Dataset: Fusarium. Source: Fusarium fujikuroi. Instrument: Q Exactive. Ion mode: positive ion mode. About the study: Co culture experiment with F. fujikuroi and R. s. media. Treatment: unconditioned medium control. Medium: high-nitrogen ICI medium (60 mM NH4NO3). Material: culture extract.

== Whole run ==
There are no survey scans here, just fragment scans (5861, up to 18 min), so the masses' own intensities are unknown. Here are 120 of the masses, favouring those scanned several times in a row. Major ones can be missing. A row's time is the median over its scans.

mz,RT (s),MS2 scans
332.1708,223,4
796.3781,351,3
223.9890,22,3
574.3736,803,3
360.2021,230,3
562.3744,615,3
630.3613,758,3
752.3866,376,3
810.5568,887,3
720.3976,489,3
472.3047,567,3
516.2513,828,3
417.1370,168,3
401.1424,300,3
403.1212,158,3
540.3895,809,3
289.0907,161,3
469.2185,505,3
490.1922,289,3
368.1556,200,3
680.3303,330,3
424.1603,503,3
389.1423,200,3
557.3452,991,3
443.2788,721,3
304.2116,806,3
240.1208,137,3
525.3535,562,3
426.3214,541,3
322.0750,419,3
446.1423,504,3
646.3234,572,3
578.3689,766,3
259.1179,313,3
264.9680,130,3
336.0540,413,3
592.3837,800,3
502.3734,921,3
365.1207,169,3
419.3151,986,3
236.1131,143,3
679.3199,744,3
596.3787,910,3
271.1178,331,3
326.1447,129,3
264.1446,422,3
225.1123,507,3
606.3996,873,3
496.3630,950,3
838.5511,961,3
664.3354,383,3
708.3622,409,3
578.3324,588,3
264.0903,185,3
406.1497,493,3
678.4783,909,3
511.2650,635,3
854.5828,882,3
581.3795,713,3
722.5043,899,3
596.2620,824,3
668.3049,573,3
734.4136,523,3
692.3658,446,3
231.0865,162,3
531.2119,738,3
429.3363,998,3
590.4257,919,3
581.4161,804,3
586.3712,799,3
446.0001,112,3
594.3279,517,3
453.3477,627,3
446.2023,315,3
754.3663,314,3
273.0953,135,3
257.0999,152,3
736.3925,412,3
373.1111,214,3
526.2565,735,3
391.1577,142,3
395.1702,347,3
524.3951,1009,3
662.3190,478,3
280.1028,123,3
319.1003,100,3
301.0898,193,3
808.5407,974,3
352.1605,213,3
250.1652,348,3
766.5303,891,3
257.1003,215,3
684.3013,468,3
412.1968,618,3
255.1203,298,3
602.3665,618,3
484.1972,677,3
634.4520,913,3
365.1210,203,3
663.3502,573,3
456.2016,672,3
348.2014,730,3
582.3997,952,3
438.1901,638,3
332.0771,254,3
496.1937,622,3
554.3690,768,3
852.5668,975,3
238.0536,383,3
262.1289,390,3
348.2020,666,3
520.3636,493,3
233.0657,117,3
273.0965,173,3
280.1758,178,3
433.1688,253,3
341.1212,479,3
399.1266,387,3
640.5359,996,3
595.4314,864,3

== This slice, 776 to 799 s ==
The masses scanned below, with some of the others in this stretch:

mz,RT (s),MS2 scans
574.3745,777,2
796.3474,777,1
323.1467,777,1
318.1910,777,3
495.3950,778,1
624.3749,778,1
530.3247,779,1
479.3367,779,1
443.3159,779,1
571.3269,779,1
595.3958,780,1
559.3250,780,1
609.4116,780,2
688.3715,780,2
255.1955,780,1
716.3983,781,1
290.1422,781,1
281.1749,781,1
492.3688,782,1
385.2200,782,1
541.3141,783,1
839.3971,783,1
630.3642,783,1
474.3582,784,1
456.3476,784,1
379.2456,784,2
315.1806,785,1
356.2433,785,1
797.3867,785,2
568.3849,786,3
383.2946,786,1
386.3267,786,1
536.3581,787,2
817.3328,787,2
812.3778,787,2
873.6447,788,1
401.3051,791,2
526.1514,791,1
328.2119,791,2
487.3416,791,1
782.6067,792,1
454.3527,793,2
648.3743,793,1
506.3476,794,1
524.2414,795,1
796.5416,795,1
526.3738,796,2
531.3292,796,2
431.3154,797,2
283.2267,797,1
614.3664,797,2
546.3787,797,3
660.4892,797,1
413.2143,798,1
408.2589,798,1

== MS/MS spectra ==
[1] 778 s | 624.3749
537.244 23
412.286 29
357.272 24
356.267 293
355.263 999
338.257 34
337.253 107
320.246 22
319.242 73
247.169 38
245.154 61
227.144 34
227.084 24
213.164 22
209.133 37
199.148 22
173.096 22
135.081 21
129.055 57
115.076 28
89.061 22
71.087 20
Tentative composition C33H54NO10+.
Peaks: 129.055 C6H9O3+ | 245.154 C16H21O2+ | 319.242 C24H31+ | 337.253 C24H33O+ | 355.263 C24H35O2+

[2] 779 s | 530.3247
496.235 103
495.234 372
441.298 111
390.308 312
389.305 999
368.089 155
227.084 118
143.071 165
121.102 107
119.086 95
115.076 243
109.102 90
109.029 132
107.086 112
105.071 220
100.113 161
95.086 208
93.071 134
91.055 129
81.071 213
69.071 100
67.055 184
Level 3: LPE 22:4 | C27H48NO7P | [M+H]+.
Peaks: 67.055 C5H7+ | 69.071 C5H9+ | 81.071 C6H9+ | 91.055 C7H7+ | 93.071 C7H9+ | 95.086 C7H11+ | 100.113 C6H14N+ | 105.071 C8H9+ | 107.086 C8H11+ | 109.029 C6H5O2+ | 109.102 C8H13+ | 115.076 C6H11O2+ | 119.086 C9H11+ | 121.102 C9H13+ | 227.084 C11H16O3P+ | 389.305 C25H41O3+ | 441.298 C21H46O7P+ (C6H3N lost)

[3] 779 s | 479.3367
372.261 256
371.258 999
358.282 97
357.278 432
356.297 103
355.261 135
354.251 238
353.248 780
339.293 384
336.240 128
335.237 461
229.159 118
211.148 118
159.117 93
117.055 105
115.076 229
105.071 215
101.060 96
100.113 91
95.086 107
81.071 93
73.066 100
Ion C28H47O6+, likely [M+H]+ of C28H46O6; structure open. Much of the strong signal is not assigned to this ion.

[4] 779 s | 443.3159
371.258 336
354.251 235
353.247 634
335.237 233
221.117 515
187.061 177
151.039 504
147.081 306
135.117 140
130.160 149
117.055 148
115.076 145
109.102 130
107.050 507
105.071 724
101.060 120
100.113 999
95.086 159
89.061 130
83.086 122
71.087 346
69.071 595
Ion formula C28H43O4+; adduct and structure open. Likely class: Steroids and steroid derivatives. This scan alone may not settle the call.
Peaks: 69.071 C5H9+ | 71.087 C5H11+ | 83.086 C6H11+ | 95.086 C7H11+ | 101.060 C5H9O2+ | 105.071 C8H9+ | 107.050 C7H7O+ | 109.102 C8H13+ | 115.076 C6H11O2+ | 117.055 C5H9O3+ | 135.117 C10H15+ | 147.081 C10H11O+ | 151.039 C8H7O3+ | 221.117 C13H17O3+ | 353.247 C24H33O2+ (C4H10O2 lost) | 371.258 C24H35O3+ (C4H8O lost)

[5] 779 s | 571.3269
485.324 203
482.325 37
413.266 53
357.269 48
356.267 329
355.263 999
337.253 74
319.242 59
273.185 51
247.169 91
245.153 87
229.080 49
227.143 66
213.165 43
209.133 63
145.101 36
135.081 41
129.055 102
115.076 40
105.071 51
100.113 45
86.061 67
Low-mass fragments fit 129.055 C6H9O3+, 105.071 C8H9+, 86.061 C4H8NO+.

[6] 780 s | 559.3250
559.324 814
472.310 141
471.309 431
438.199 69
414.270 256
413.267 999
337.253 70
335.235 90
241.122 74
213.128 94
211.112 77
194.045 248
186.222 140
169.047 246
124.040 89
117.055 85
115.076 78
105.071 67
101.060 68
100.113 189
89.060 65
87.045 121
Low-mass fragments fit 124.040 C6H6NO2+, 117.055 C5H9O3+, 115.076 C6H11O2+, 105.071 C8H9+, 101.060 C5H9O2+, 100.113 C6H14N+, 89.060 C4H9O2+, 87.045 C4H7O2+.

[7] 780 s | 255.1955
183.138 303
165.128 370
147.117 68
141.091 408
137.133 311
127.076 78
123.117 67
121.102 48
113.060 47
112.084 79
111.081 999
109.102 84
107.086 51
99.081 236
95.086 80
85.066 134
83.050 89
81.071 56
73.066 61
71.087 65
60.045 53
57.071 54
Ion C15H27O3+, likely [M+H]+ of C15H26O3; structure open.
Peaks: 57.071 C4H9+ | 71.087 C5H11+ | 73.066 C4H9O+ | 81.071 C6H9+ | 83.050 C5H7O+ | 85.066 C5H9O+ | 95.086 C7H11+ | 99.081 C6H11O+ | 107.086 C8H11+ | 109.102 C8H13+ | 111.081 C7H11O+ | 113.060 C6H9O2+ | 121.102 C9H13+ | 123.117 C9H15+ | 127.076 C7H11O2+ | 137.133 C10H17+ | 141.091 C8H13O2+ | 165.128 C11H17O+ (C4H10O2 lost) | 183.138 C11H19O2+ (C4H8O lost)

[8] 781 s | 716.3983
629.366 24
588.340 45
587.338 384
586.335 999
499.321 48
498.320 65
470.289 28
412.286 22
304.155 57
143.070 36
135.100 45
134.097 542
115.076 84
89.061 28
Low-mass fragments fit 134.097 C9H12N+, 115.076 C6H11O2+.

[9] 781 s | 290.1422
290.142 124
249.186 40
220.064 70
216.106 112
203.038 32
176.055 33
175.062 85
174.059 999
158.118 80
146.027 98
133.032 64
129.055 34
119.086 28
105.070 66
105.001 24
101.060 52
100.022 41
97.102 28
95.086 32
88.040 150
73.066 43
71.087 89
Ion C13H24NO4S+, likely [M+H]+ of C13H23NO4S; structure open. Likely class: Carboxylic acids and derivatives.
Peaks: 71.087 C5H11+ | 73.066 C4H9O+ | 88.040 C3H6NO2+ | 100.022 C4H6NS+ | 101.060 C5H9O2+ | 105.070 C8H9+ | 133.032 C5H9O2S+ | 146.027 C5H8NO2S+ | 158.118 C8H16NO2+ | 174.059 C7H12NO2S+ | 216.106 C10H18NO2S+ (C3H6O2 lost) | 220.064 C8H14NO4S+ (C5H10 lost) | 290.142 C13H24NO4S+ precursor

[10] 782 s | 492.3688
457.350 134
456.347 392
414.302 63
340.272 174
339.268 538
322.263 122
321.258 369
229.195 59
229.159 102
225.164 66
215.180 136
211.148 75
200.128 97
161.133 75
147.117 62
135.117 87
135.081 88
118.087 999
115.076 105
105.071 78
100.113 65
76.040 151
Ion C29H50NO5+, likely [M+H]+ of C29H49NO5; structure open. Likely class: Steroids and steroid derivatives.
Peaks: 76.040 C2H6NO2+ | 100.113 C6H14N+ | 105.071 C8H9+ | 115.076 C6H11O2+ | 118.087 C5H12NO2+ | 135.081 C9H11O+ | 135.117 C10H15+ | 147.117 C11H15+ | 161.133 C12H17+ | 200.128 C10H18NO3+ | 211.148 C16H19+ | 215.180 C16H23+ | 225.164 C17H21+ | 229.159 C16H21O+ | 229.195 C17H25+ | 414.302 C26H40NO3+ | 456.347 C29H46NO3+ (2 H2O lost)

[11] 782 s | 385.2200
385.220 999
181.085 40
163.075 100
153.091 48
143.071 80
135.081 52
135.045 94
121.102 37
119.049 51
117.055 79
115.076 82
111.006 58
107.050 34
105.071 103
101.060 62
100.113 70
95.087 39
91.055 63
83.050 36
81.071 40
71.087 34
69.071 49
Low-mass fragments fit 135.081 C9H11O+, 121.102 C9H13+, 117.055 C5H9O3+, 115.076 C6H11O2+, 107.050 C7H7O+, 105.071 C8H9+, 101.060 C5H9O2+, 100.113 C6H14N+, 91.055 C7H7+, 83.050 C5H7O+.

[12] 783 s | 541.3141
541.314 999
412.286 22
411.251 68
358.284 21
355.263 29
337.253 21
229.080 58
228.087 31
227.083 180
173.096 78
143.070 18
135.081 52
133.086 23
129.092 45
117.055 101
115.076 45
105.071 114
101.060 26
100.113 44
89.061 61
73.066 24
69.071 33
Ion C30H46NaO7+, likely [M+Na]+ of C30H46O7; structure open. This scan alone may not settle the call.
Candidates for C30H46O7 [M+Na]+, with the chance of each: 0.11 Cucurbitacin F, CC(C)(O)C=CC(=O)C(C)(O)C1C(O)CC2(C)C3CC=C4C(CC(O)C(O)C4(C)C)C3(C)C(=O)CC12C | 0.89 none of these
Peaks: 69.071 C5H9+ | 73.066 C4H9O+ | 101.060 C5H9O2+ | 105.071 C8H9+ | 115.076 C6H11O2+ | 117.055 C5H9O3+ | 129.092 C7H13O2+ | 135.081 C9H11O+ | 173.096 C12H13O+ | 337.253 C24H33O+ | 411.251 C24H36NaO4+ | 541.314 C30H46NaO7+ precursor

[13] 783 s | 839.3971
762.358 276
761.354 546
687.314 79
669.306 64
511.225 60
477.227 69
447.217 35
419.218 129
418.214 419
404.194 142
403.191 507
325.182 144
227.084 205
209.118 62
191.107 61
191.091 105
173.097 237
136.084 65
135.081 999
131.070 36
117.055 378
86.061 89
Mass differences fit C6H6 to 761.354. Low-mass fragments fit 135.081 C9H11O+, 117.055 C5H9O3+, 86.061 C4H8NO+.

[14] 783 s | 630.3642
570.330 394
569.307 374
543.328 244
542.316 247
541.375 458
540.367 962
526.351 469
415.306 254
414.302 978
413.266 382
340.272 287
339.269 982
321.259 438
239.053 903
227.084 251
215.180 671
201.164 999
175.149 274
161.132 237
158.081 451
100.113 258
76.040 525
Low-mass fragments fit 161.132 C12H17+, 100.113 C6H14N+, 76.040 C2H6NO2+.

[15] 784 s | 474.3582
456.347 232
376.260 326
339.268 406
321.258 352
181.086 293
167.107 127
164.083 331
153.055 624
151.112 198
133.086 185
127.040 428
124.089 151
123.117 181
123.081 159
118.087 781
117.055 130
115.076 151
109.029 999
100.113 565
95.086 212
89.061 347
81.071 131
Tentative composition C29H48NO4+.
Peaks: 81.071 C6H9+ | 95.086 C7H11+ | 100.113 C6H14N+ | 109.029 C6H5O2+ | 115.076 C6H11O2+ | 117.055 C5H9O3+ | 118.087 C5H12NO2+ | 123.081 C8H11O+ | 123.117 C9H15+ | 127.040 C6H7O3+ | 151.112 C10H15O+ | 153.055 C8H9O3+ | 164.083 C10H12O2+• | 167.107 C10H15O2+ | 181.086 C10H13O3+ | 339.268 C24H35O+ | 376.260 C23H36O4+• | 456.347 C29H46NO3+ (H2O lost)

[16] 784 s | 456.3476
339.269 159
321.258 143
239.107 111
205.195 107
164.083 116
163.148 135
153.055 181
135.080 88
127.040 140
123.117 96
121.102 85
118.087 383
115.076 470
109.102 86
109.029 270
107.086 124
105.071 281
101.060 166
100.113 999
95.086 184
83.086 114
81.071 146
Appears at about the same time as scan 10, and the two masses fit one molecule, C29H49NO5, as [M+H]+ there and [M+H-2H2O]+ here. So this ion is probably C29H46NO3+.
Peaks: 81.071 C6H9+ | 83.086 C6H11+ | 95.086 C7H11+ | 100.113 C6H14N+ | 101.060 C5H9O2+ | 105.071 C8H9+ | 107.086 C8H11+ | 109.029 C6H5O2+ | 109.102 C8H13+ | 115.076 C6H11O2+ | 118.087 C5H12NO2+ | 121.102 C9H13+ | 123.117 C9H15+ | 127.040 C6H7O3+ | 135.080 C9H11O+ | 153.055 C8H9O3+ | 163.148 C12H19+ | 164.083 C10H12O2+• | 205.195 C15H25+ | 239.107 C16H15O2+ | 321.258 C24H33+ | 339.269 C24H35O+

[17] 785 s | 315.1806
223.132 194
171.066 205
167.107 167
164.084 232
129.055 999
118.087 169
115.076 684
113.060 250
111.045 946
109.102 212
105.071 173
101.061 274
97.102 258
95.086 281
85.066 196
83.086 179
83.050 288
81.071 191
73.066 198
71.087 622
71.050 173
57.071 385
Ion C16H27O6+, likely [M+H]+ of C16H26O6; structure open.
Peaks: 57.071 C4H9+ | 71.050 C4H7O+ | 71.087 C5H11+ | 73.066 C4H9O+ | 81.071 C6H9+ | 83.050 C5H7O+ | 83.086 C6H11+ | 85.066 C5H9O+ | 95.086 C7H11+ | 97.102 C7H13+ | 101.061 C5H9O2+ | 105.071 C8H9+ | 109.102 C8H13+ | 111.045 C6H7O2+ | 113.060 C6H9O2+ | 115.076 C6H11O2+ | 129.055 C6H9O3+ | 164.084 C10H12O2+• | 167.107 C10H15O2+ | 171.066 C8H11O4+ | 223.132 C13H19O3+ (C3H8O3 lost)

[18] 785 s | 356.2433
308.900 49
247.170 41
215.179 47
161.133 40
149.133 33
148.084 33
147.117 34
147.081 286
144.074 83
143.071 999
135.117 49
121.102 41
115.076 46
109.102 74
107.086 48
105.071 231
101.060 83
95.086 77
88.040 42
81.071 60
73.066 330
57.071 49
Tentative composition C19H34NO5+.
Peaks: 57.071 C4H9+ | 73.066 C4H9O+ | 81.071 C6H9+ | 88.040 C3H6NO2+ | 95.086 C7H11+ | 101.060 C5H9O2+ | 105.071 C8H9+ | 107.086 C8H11+ | 109.102 C8H13+ | 115.076 C6H11O2+ | 121.102 C9H13+ | 135.117 C10H15+ | 147.081 C10H11O+ | 215.179 C16H23+ | 247.170 C16H23O2+

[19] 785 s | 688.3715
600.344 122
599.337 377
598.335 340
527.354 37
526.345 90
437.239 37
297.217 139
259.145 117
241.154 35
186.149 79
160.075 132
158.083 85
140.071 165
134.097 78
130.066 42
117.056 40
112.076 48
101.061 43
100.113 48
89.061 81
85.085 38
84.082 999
Low-mass fragments fit 140.071 C7H10NO2+, 134.097 C9H12N+, 89.061 C4H9O2+, 84.082 C5H10N+.

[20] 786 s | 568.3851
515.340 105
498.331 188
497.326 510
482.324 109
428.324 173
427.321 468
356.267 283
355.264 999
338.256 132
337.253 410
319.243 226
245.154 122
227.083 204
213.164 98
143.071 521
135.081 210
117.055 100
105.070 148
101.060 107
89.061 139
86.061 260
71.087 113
Tentative composition C31H54NO8+. Likely class: Steroids and steroid derivatives.
Peaks: 71.087 C5H11+ | 101.060 C5H9O2+ | 105.070 C8H9+ | 117.055 C5H9O3+ | 135.081 C9H11O+ | 213.164 C16H21+ | 245.154 C16H21O2+ | 427.321 C28H43O3+ | 482.324 C27H46O7+• | 497.326 C31H45O5+ | 515.340 C31H47O6+ (2 H2O + NH3 lost)

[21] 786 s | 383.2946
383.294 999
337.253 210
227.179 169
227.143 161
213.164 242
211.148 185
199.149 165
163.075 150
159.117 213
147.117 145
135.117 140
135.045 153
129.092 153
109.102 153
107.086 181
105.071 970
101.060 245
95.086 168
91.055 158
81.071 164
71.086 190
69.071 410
Tentative composition C26H39O2+.
Peaks: 69.071 C5H9+ | 71.086 C5H11+ | 81.071 C6H9+ | 91.055 C7H7+ | 95.086 C7H11+ | 101.060 C5H9O2+ | 105.071 C8H9+ | 107.086 C8H11+ | 109.102 C8H13+ | 129.092 C7H13O2+ | 135.045 C8H7O2+ | 135.117 C10H15+ | 147.117 C11H15+ | 159.117 C12H15+ | 163.075 C10H11O2+ | 199.149 C15H19+ | 211.148 C16H19+ | 213.164 C16H21+ | 227.143 C16H19O+ | 227.179 C17H23+ | 337.253 C24H33O+ (C2H6O lost) | 383.294 C26H39O2+ precursor

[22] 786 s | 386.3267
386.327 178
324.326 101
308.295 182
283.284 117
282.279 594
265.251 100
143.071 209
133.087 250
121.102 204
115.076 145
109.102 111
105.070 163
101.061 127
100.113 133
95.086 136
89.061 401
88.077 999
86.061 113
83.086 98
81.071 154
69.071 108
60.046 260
Ion formula C22H44NO4+; adduct and structure open.
Peaks: 60.046 C2H6NO+ | 69.071 C5H9+ | 81.071 C6H9+ | 83.086 C6H11+ | 86.061 C4H8NO+ | 88.077 C4H10NO+ | 95.086 C7H11+ | 100.113 C6H14N+ | 101.061 C5H9O2+ | 105.070 C8H9+ | 109.102 C8H13+ | 115.076 C6H11O2+ | 121.102 C9H13+ | 282.279 C18H36NO+ | 308.295 C20H38NO+ (C2H6O3 lost) | 324.326 C21H42NO+ (CH2O3 lost) | 386.327 C22H44NO4+ precursor

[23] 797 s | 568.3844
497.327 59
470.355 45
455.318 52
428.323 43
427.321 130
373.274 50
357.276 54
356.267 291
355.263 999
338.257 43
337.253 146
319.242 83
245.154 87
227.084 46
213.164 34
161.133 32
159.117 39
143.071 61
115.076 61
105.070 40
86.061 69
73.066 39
Ion C31H54NO8+, likely [M+NH4]+ of C31H50O8; structure open. Much of the strong signal is not assigned to this ion.

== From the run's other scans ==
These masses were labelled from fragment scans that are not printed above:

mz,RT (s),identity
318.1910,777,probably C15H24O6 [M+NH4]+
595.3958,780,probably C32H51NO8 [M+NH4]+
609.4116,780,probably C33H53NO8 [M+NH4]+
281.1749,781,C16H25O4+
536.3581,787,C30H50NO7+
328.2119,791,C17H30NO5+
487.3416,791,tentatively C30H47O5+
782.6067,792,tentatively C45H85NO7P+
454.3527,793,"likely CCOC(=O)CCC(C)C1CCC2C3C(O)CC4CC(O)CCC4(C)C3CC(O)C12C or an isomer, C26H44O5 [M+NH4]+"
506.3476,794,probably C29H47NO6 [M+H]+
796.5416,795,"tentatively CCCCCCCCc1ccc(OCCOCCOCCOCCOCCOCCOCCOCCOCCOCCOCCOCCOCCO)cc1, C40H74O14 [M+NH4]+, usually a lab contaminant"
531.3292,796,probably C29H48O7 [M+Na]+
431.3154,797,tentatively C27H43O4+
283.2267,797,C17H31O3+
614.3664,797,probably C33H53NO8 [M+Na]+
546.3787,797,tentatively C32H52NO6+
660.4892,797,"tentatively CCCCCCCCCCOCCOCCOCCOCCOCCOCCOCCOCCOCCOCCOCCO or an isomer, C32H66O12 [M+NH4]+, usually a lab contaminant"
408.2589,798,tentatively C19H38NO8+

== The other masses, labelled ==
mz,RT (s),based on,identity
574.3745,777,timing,probably [M+H-H2O]+ of the molecule that gives 609.4116 (C33H53NO8)
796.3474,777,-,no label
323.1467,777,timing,probably [M+Na]+ of the molecule that gives 318.1910 (C15H24O6)
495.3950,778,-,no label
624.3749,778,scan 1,tentatively C33H54NO10+
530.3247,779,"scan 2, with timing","LPE 22:4, C27H48NO7P [M+H]+, though it may just be [M+K]+ of the molecule that gives 492.3688 (C29H49NO5)"
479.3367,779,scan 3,probably C28H46O6 [M+H]+ (the spectrum may be mixed)
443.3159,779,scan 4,probably C28H43O4+
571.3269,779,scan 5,no label
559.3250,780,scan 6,no label
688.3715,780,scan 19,no label
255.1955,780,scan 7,probably C15H26O3 [M+H]+
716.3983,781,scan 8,no label
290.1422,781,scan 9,probably C13H23NO4S [M+H]+
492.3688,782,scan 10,probably C29H49NO5 [M+H]+
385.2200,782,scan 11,no label
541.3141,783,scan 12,probably C30H46O7 [M+Na]+
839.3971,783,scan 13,no label
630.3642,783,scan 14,no label
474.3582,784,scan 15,tentatively C29H48NO4+
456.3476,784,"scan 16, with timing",probably [M+H-2H2O]+ of the molecule that gives 492.3688 (C29H49NO5)
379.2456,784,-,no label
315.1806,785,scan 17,probably C16H26O6 [M+H]+
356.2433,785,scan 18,tentatively C19H34NO5+
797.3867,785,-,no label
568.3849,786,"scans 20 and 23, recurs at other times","probably C31H50O8 [M+NH4]+ (the spectrum may be mixed) (perhaps background, or a peak's tail)"
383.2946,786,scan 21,tentatively C26H39O2+
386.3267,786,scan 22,C22H44NO4+
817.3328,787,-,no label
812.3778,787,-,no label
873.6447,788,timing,probably [2M+H]+ of the molecule that gives 454.3527 (C26H44O5)
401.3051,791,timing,probably [M+H-2H2O]+ of the molecule that gives 454.3527 (C26H44O5)
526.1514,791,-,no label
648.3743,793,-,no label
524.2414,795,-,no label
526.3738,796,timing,probably [M+NH4]+ of the molecule that gives 531.3292 (C29H48O7)
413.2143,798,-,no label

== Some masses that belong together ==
- At 777 s, 2 masses probably come from one molecule, C15H24O6: 318.1910 [M+NH4]+ and 323.1467 [M+Na]+.
- At 780 s, 2 masses probably come from one molecule, C33H53NO8: 609.4116 [M+NH4]+ and 574.3745 [M+H-H2O]+.
- At 782 s, 2 masses probably come from one molecule, C29H49NO5: 492.3688 [M+H]+ and 456.3476 [M+H-2H2O]+.
- At 793 s, 3 masses probably come from one molecule, likely CCOC(=O)CCC(C)C1CCC2C3C(O)CC4CC(O)CCC4(C)C3CC(O)C12C or an isomer (C26H44O5): 454.3527 [M+NH4]+, 401.3051 [M+H-2H2O]+ and 873.6447 [2M+H]+.
- At 796 s, 2 masses probably come from one molecule, C29H48O7: 531.3292 [M+Na]+ and 526.3738 [M+NH4]+.